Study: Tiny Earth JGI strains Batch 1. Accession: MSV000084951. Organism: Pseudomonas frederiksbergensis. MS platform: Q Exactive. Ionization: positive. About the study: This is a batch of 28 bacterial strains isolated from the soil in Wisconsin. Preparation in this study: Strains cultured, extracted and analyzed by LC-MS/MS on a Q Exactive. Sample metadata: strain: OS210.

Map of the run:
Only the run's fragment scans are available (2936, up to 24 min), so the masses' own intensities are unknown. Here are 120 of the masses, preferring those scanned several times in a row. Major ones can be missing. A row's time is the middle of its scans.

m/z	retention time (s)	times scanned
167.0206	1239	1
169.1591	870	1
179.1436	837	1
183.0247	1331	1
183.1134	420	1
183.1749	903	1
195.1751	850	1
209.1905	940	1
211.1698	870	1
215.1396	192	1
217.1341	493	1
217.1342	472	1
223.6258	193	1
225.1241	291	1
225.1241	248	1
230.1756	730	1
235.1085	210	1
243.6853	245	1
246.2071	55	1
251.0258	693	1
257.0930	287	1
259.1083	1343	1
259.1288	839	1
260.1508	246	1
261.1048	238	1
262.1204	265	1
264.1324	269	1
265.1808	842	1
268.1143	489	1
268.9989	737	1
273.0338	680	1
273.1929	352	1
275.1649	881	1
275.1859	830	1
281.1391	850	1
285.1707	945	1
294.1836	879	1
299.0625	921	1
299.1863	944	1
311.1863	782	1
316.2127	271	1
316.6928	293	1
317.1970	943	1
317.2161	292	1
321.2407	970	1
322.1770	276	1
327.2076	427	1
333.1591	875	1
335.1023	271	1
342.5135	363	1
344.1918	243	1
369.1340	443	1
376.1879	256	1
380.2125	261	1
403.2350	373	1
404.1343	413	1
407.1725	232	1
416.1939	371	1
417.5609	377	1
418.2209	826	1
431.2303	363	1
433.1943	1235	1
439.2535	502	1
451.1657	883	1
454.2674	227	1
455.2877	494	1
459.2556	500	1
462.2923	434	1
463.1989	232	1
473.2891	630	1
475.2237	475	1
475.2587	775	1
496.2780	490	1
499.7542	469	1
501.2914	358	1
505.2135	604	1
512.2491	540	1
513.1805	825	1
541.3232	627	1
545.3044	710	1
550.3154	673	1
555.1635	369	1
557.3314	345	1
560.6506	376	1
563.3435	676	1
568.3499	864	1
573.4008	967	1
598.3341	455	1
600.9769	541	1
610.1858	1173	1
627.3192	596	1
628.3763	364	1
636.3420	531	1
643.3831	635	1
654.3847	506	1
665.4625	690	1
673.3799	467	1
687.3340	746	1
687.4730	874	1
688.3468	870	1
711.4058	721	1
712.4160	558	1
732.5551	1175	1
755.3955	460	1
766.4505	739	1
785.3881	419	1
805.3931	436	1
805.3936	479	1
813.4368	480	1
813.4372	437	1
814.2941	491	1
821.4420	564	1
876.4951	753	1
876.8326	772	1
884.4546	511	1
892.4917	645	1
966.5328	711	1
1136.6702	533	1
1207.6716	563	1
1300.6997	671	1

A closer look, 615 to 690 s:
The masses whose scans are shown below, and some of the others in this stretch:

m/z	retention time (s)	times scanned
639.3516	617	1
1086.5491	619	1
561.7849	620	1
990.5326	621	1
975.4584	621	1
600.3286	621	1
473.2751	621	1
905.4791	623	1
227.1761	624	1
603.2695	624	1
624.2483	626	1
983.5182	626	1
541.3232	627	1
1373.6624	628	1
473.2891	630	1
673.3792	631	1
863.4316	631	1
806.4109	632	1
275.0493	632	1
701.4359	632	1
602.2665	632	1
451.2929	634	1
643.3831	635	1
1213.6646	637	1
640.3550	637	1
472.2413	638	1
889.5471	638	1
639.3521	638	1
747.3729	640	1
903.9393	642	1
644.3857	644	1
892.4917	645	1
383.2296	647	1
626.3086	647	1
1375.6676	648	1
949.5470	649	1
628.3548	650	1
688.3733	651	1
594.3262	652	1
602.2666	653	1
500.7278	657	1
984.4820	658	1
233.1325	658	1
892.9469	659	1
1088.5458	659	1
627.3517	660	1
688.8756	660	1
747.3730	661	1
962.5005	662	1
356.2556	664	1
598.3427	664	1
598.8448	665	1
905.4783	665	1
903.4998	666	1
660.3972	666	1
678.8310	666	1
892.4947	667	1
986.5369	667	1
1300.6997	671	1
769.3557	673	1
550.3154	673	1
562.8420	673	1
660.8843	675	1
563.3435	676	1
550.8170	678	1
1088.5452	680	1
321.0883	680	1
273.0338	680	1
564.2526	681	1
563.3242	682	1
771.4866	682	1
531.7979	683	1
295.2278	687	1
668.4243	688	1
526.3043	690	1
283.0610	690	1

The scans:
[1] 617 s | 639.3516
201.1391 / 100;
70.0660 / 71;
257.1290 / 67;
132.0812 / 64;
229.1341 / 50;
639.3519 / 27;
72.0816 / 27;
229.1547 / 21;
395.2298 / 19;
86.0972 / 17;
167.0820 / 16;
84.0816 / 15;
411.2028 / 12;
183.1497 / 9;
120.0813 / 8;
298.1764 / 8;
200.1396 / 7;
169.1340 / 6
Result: Likely formula C33H46N6O7 ([M+H]+, ion C33H47N6O7+). Estimated probability 0.94.

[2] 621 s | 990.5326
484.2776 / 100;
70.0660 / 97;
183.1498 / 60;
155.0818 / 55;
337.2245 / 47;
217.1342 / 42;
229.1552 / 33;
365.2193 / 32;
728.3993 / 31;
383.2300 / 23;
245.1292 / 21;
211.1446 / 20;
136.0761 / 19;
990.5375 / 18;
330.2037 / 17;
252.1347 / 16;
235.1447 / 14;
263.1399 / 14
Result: Likely formula C50H71N9O12 ([M+H]+, ion C50H72N9O12+). Estimated probability 0.78.

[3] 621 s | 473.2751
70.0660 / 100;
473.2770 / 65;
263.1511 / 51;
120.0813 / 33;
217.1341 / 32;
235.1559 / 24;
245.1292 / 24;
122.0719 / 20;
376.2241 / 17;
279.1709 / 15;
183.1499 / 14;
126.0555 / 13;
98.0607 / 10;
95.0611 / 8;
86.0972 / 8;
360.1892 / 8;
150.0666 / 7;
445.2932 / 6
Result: Likely formula C25H36N4O5 ([M+H]+, ion C25H37N4O5+). Estimated probability 0.90. Class: Polypeptides.
Possible structures for C25H36N4O5 [M+H]+ (probability): CCC(C)C(NC(=O)C1CCCN1C(=O)C(Cc1ccccc1)NC(=O)C1CCCN1)C(=O)O (in silico): 0.10; CC(C)CC(NC(=O)C1CCCN1C(=O)C(Cc1ccccc1)NC(=O)C1CCCN1)C(=O)O (in silico): 0.03; other: 0.87

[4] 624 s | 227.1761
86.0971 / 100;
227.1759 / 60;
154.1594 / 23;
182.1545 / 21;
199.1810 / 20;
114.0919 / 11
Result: The ion is C12H23N2O2+. Estimated probability 1.00. Class: Carboxylic acids and derivatives.

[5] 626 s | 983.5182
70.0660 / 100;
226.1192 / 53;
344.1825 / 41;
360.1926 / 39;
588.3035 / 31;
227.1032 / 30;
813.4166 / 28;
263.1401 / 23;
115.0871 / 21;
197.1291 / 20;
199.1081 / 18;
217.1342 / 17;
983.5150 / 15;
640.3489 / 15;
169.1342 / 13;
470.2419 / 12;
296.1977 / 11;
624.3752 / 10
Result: Tentative composition C45H72N10NaO13+. This ion alone may not settle the call. Estimated probability 0.62.

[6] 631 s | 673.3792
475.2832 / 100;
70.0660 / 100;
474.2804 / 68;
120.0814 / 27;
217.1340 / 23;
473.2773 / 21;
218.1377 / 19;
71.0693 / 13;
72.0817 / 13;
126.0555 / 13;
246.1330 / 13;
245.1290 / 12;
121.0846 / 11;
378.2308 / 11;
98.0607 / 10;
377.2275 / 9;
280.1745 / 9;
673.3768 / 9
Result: Small ions: 126.0555 C6H8NO2+, 120.0814 C8H10N+, 98.0607 C5H8NO+. Commonly read as 120.0814 (phenylalanine immonium), though other structures fit. No formula scored well. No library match.

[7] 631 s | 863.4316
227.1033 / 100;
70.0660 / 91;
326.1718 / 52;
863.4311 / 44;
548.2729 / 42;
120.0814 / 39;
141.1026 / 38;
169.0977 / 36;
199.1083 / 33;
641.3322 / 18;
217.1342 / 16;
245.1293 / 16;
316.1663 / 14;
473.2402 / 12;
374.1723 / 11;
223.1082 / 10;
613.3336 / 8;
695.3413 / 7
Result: Likely formula C43H58N8O11 ([M+H]+, ion C43H59N8O11+). Estimated probability 0.88.

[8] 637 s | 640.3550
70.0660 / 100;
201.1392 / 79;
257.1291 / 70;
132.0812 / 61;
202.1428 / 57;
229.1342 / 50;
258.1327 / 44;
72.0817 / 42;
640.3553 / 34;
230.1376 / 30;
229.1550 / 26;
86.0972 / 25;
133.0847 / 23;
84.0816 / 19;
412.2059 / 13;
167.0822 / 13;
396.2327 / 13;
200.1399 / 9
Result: Likely formula C33H46N6O7 ([M+H]+, ion C33H47N6O7+). The selected precursor is its M+1 isotope peak. Estimated probability 0.74.

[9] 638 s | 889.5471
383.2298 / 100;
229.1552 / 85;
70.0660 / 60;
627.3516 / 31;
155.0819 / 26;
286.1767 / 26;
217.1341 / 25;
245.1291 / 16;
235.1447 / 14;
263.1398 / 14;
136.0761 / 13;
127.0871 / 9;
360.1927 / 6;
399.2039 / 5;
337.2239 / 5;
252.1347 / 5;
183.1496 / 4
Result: Small ions: 155.0819 C7H11N2O2+, 136.0761 C8H10NO+, 127.0871 C6H11N2O+. No formula scored well. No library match.

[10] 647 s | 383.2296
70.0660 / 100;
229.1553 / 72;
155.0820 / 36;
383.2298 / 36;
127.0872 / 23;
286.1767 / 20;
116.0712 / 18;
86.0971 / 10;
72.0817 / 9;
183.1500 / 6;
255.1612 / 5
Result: Likely formula C18H30N4O5 ([M+H]+, ion C18H31N4O5+). Estimated probability 0.97. Class: Polypeptides.
Possible structures for C18H30N4O5 [M+H]+ (probability): CCC(C)C(NC(=O)C1CCCN1C(=O)CNC(=O)C1CCCN1)C(=O)O (in silico): 0.13; CC(C)CC(NC(=O)C1CCCN1C(=O)CNC(=O)C1CCCN1)C(=O)O (in silico): 0.05; other: 0.82

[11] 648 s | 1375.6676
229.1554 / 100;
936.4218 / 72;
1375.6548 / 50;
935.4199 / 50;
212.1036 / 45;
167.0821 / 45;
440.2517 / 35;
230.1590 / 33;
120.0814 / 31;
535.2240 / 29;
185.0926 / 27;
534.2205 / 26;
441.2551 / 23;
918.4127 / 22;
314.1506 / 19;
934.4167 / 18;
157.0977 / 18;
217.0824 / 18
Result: Small ions: 167.0821 C8H11N2O2+, 157.0977 C7H13N2O2+, 120.0814 C8H10N+. Commonly read as 120.0814 (phenylalanine immonium), though other structures fit. No formula scored well. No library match.

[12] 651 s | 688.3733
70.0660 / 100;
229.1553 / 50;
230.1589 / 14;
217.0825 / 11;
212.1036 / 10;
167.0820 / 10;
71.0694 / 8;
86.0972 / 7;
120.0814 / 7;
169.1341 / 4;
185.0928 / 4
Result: Small ions: 167.0820 C8H11N2O2+, 120.0814 C8H10N+, 86.0972 C5H12N+. No formula scored well. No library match.

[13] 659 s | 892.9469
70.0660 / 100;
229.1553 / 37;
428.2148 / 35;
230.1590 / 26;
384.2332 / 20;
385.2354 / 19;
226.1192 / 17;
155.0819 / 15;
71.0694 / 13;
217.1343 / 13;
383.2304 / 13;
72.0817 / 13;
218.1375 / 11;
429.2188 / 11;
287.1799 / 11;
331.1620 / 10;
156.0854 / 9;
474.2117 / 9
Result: Small ions: 155.0819 C7H11N2O2+. No formula scored well. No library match.

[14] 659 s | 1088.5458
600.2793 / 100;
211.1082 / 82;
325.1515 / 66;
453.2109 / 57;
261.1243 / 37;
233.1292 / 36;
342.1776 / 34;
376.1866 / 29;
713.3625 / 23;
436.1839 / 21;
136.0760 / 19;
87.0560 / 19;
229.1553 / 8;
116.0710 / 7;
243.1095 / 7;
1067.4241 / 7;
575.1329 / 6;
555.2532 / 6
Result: Tentative composition C53H74N11O14+. Estimated probability 0.51.

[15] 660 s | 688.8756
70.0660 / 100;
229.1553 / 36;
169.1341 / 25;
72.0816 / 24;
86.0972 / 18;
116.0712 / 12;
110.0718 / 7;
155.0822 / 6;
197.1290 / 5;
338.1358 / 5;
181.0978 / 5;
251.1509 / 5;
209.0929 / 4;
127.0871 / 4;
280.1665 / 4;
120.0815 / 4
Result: Small ions: 169.1341 C9H17N2O+, 155.0822 C7H11N2O2+, 116.0712 C5H10NO2+, 110.0718 C5H8N3+, 86.0972 C5H12N+. Commonly read as 86.0972 (leucine or isoleucine immonium), though other structures fit. No formula scored well. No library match.

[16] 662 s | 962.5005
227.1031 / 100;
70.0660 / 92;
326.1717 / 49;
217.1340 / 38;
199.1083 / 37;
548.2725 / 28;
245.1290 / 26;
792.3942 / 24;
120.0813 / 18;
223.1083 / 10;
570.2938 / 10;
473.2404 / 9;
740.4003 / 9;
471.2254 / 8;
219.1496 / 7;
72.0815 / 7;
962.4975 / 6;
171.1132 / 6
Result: Likely formula C48H67N9O12 ([M+H]+, ion C48H68N9O12+). Estimated probability 0.88.
Possible structures for C48H67N9O12 [M+H]+ (probability): CC(NC(=O)C(N)C(C)C)C(=O)N1CCCC1C(=O)NC(Cc1ccccc1)C(=O)N1CCCC1C(=O)NC(CCC(=O)O)C(=O)NC(C(=O)NC(Cc1ccccc1)C(=O)NCC(=O)O)C(C)C (in silico): 0.10; other: 0.90

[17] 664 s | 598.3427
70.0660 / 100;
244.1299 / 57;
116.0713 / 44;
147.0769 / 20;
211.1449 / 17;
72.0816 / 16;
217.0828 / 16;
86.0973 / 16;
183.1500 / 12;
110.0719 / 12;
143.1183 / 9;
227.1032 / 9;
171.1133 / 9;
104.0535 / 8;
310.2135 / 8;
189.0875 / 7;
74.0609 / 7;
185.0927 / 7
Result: Small ions: 171.1133 C8H15N2O2+, 147.0769 C5H11N2O3+, 143.1183 C7H15N2O+, 116.0713 C5H10NO2+, 110.0719 C5H8N3+. No formula scored well. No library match.

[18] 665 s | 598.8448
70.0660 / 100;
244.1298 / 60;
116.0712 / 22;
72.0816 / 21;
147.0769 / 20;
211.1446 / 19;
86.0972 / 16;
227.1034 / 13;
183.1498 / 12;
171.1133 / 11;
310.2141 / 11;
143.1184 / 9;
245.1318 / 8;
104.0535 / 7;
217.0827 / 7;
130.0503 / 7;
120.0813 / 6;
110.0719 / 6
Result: Small ions: 171.1133 C8H15N2O2+, 147.0769 C5H11N2O3+, 143.1184 C7H15N2O+, 116.0712 C5H10NO2+, 86.0972 C5H12N+. Commonly read as 86.0972 (leucine or isoleucine immonium), though other structures fit. No formula scored well. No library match.

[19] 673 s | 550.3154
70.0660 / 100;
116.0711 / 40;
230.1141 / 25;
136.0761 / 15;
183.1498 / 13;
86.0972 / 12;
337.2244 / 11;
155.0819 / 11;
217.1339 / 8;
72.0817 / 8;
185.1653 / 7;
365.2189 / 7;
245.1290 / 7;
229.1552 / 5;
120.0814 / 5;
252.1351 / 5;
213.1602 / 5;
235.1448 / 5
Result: Small ions: 155.0819 C7H11N2O2+, 136.0761 C8H10NO+, 120.0814 C8H10N+, 116.0711 C5H10NO2+, 86.0972 C5H12N+. No formula scored well. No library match.

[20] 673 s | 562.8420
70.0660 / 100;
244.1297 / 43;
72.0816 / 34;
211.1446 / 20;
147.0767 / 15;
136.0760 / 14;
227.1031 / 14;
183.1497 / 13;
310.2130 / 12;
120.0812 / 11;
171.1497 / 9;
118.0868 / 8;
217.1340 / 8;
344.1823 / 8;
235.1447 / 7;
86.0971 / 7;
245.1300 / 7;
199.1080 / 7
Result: Small ions: 171.1497 C9H19N2O+, 147.0767 C5H11N2O3+, 136.0760 C8H10NO+, 120.0812 C8H10N+, 118.0868 C5H12NO2+. No formula scored well. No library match.

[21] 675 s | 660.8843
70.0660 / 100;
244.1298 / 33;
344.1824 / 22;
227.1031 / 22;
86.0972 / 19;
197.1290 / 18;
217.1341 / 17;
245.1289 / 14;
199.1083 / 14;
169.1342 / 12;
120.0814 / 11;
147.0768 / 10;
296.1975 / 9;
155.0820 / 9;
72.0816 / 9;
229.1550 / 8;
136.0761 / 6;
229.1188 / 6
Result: Small ions: 169.1342 C9H17N2O+, 155.0820 C7H11N2O2+, 147.0768 C5H11N2O3+, 120.0814 C8H10N+, 86.0972 C5H12N+. Commonly read as 86.0972 (leucine or isoleucine immonium), though other structures fit. No formula scored well. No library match.

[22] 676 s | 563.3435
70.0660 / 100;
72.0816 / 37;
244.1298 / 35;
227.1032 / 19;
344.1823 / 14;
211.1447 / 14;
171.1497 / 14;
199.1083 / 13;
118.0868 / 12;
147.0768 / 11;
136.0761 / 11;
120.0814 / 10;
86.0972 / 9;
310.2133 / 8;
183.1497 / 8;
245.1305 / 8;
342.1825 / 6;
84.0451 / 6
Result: Small ions: 171.1497 C9H19N2O+, 147.0768 C5H11N2O3+, 136.0761 C8H10NO+, 120.0814 C8H10N+, 118.0868 C5H12NO2+. No formula scored well. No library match.

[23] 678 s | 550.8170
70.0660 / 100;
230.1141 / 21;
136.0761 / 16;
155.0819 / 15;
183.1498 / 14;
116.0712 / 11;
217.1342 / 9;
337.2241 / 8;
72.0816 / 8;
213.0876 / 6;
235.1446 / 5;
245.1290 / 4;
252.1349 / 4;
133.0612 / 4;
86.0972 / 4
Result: Small ions: 155.0819 C7H11N2O2+, 136.0761 C8H10NO+, 116.0712 C5H10NO2+. Commonly read as 136.0761 (tyrosine immonium), though other structures fit. No formula scored well. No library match.

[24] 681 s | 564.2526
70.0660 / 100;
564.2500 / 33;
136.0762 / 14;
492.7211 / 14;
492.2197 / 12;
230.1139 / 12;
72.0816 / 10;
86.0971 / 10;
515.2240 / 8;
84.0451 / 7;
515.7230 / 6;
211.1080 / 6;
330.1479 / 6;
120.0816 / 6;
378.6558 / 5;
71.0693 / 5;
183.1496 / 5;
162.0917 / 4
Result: Small ions: 136.0762 C8H10NO+, 120.0816 C8H10N+, 86.0971 C5H12N+, 84.0451 C4H6NO+. No formula scored well. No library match.

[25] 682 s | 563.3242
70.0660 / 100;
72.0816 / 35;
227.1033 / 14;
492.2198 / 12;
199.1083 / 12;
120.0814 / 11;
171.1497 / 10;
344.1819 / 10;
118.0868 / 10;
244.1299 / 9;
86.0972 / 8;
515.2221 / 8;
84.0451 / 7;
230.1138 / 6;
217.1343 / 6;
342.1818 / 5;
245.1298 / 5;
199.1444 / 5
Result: Small ions: 171.1497 C9H19N2O+, 120.0814 C8H10N+, 118.0868 C5H12NO2+, 86.0972 C5H12N+, 84.0451 C4H6NO+. No formula scored well. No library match.

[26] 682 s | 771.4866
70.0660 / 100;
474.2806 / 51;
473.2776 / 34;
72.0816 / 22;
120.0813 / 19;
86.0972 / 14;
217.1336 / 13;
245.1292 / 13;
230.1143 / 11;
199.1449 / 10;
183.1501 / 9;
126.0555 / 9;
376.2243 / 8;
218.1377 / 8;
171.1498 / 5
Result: Tentative composition C40H64N7O8+. The selected precursor is its M+1 isotope peak. Estimated probability 0.60.

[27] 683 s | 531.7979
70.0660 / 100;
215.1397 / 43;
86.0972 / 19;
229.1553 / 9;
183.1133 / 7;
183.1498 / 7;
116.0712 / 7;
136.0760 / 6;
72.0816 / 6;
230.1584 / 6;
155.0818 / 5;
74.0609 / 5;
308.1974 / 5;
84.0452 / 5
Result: Small ions: 155.0818 C7H11N2O2+, 136.0760 C8H10NO+, 116.0712 C5H10NO2+, 86.0972 C5H12N+. Commonly read as 86.0972 (leucine or isoleucine immonium), though other structures fit. No formula scored well. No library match.

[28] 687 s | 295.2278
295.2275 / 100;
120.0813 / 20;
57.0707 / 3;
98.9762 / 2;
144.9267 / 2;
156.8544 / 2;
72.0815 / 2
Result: Small ions: 72.0815 C4H10N+. No formula scored well. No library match.

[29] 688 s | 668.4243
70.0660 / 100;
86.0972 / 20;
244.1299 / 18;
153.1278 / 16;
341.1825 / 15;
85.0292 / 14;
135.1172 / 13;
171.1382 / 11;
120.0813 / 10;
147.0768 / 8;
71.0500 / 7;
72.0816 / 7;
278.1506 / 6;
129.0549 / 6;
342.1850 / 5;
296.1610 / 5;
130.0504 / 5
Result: Small ions: 171.1382 C10H19O2+, 153.1278 C10H17O+, 135.1172 C10H15+, 86.0972 C5H12N+, 85.0292 C4H5O2+. Commonly read as 86.0972 (leucine or isoleucine immonium), though other structures fit. No formula scored well. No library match.

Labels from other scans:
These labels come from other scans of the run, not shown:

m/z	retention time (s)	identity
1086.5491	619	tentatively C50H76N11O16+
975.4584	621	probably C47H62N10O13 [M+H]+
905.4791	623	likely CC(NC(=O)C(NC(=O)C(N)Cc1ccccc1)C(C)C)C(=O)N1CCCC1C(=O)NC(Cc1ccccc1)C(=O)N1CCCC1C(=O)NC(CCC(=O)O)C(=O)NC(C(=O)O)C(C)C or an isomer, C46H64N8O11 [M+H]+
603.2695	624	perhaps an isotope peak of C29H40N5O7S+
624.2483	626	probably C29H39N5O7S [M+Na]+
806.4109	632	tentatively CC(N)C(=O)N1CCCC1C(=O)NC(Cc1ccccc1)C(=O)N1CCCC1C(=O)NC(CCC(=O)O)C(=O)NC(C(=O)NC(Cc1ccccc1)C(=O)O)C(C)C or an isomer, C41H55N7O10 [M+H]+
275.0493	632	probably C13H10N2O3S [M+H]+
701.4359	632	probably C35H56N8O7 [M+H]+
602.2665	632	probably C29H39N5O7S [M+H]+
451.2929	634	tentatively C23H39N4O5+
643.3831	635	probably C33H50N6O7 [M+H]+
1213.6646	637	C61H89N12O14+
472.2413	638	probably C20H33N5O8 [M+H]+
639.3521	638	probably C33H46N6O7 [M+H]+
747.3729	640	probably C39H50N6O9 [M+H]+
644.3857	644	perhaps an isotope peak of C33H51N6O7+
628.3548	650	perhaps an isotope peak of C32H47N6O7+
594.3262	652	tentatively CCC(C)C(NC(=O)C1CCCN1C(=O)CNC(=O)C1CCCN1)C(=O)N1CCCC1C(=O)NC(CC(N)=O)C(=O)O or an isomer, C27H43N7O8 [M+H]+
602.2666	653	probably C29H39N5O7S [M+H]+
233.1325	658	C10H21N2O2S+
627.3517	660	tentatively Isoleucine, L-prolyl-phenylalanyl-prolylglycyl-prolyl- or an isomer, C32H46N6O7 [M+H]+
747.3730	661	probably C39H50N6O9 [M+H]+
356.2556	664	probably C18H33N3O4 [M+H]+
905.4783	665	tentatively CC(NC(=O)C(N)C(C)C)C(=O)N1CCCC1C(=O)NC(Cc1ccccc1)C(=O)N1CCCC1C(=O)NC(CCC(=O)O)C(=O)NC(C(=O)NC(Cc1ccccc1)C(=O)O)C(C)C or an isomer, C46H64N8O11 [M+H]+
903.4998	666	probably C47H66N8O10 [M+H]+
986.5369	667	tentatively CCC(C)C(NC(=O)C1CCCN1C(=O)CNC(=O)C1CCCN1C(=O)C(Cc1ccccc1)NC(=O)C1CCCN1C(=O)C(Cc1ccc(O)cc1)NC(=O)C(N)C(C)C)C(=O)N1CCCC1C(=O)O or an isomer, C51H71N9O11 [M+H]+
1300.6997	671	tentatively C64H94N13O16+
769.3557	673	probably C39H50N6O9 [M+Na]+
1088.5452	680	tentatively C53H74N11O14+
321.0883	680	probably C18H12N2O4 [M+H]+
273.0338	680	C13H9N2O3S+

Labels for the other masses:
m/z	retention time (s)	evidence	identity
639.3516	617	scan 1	probably C33H46N6O7 [M+H]+
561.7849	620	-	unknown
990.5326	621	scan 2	probably C50H71N9O12 [M+H]+
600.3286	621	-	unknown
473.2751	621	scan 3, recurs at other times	probably C25H36N4O5 [M+H]+ (perhaps background, or a peak's tail)
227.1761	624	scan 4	C12H23N2O2+
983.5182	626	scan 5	tentatively C45H72N10NaO13+
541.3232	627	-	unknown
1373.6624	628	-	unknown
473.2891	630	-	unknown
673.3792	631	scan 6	unknown
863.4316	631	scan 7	probably C43H58N8O11 [M+H]+
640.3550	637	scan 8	perhaps an isotope peak of C33H47N6O7+
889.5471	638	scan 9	unknown
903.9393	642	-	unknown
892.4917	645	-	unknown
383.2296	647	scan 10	probably C18H30N4O5 [M+H]+
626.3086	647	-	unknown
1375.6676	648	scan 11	unknown
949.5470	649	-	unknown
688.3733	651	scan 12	unknown
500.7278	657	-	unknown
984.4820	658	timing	probably [M+Na]+ of the molecule that gives 962.5005 (C48H67N9O12)
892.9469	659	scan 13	unknown
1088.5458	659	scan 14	tentatively C53H74N11O14+
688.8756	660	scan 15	unknown
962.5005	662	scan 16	probably C48H67N9O12 [M+H]+
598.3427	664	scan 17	unknown
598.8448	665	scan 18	unknown
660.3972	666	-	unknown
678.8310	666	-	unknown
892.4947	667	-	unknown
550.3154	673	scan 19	unknown
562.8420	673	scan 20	unknown
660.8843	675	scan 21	unknown
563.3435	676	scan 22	unknown
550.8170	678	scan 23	unknown
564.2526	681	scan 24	unknown
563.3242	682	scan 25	unknown
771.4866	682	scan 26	perhaps an isotope peak of C40H64N7O8+
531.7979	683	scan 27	unknown
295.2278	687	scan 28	unknown
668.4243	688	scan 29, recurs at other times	unknown (perhaps background, or a peak's tail)
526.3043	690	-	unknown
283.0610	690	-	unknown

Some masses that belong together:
- At 662 s, 2 masses probably come from one molecule, C48H67N9O12: 962.5005 [M+H]+ and 984.4820 [M+Na]+.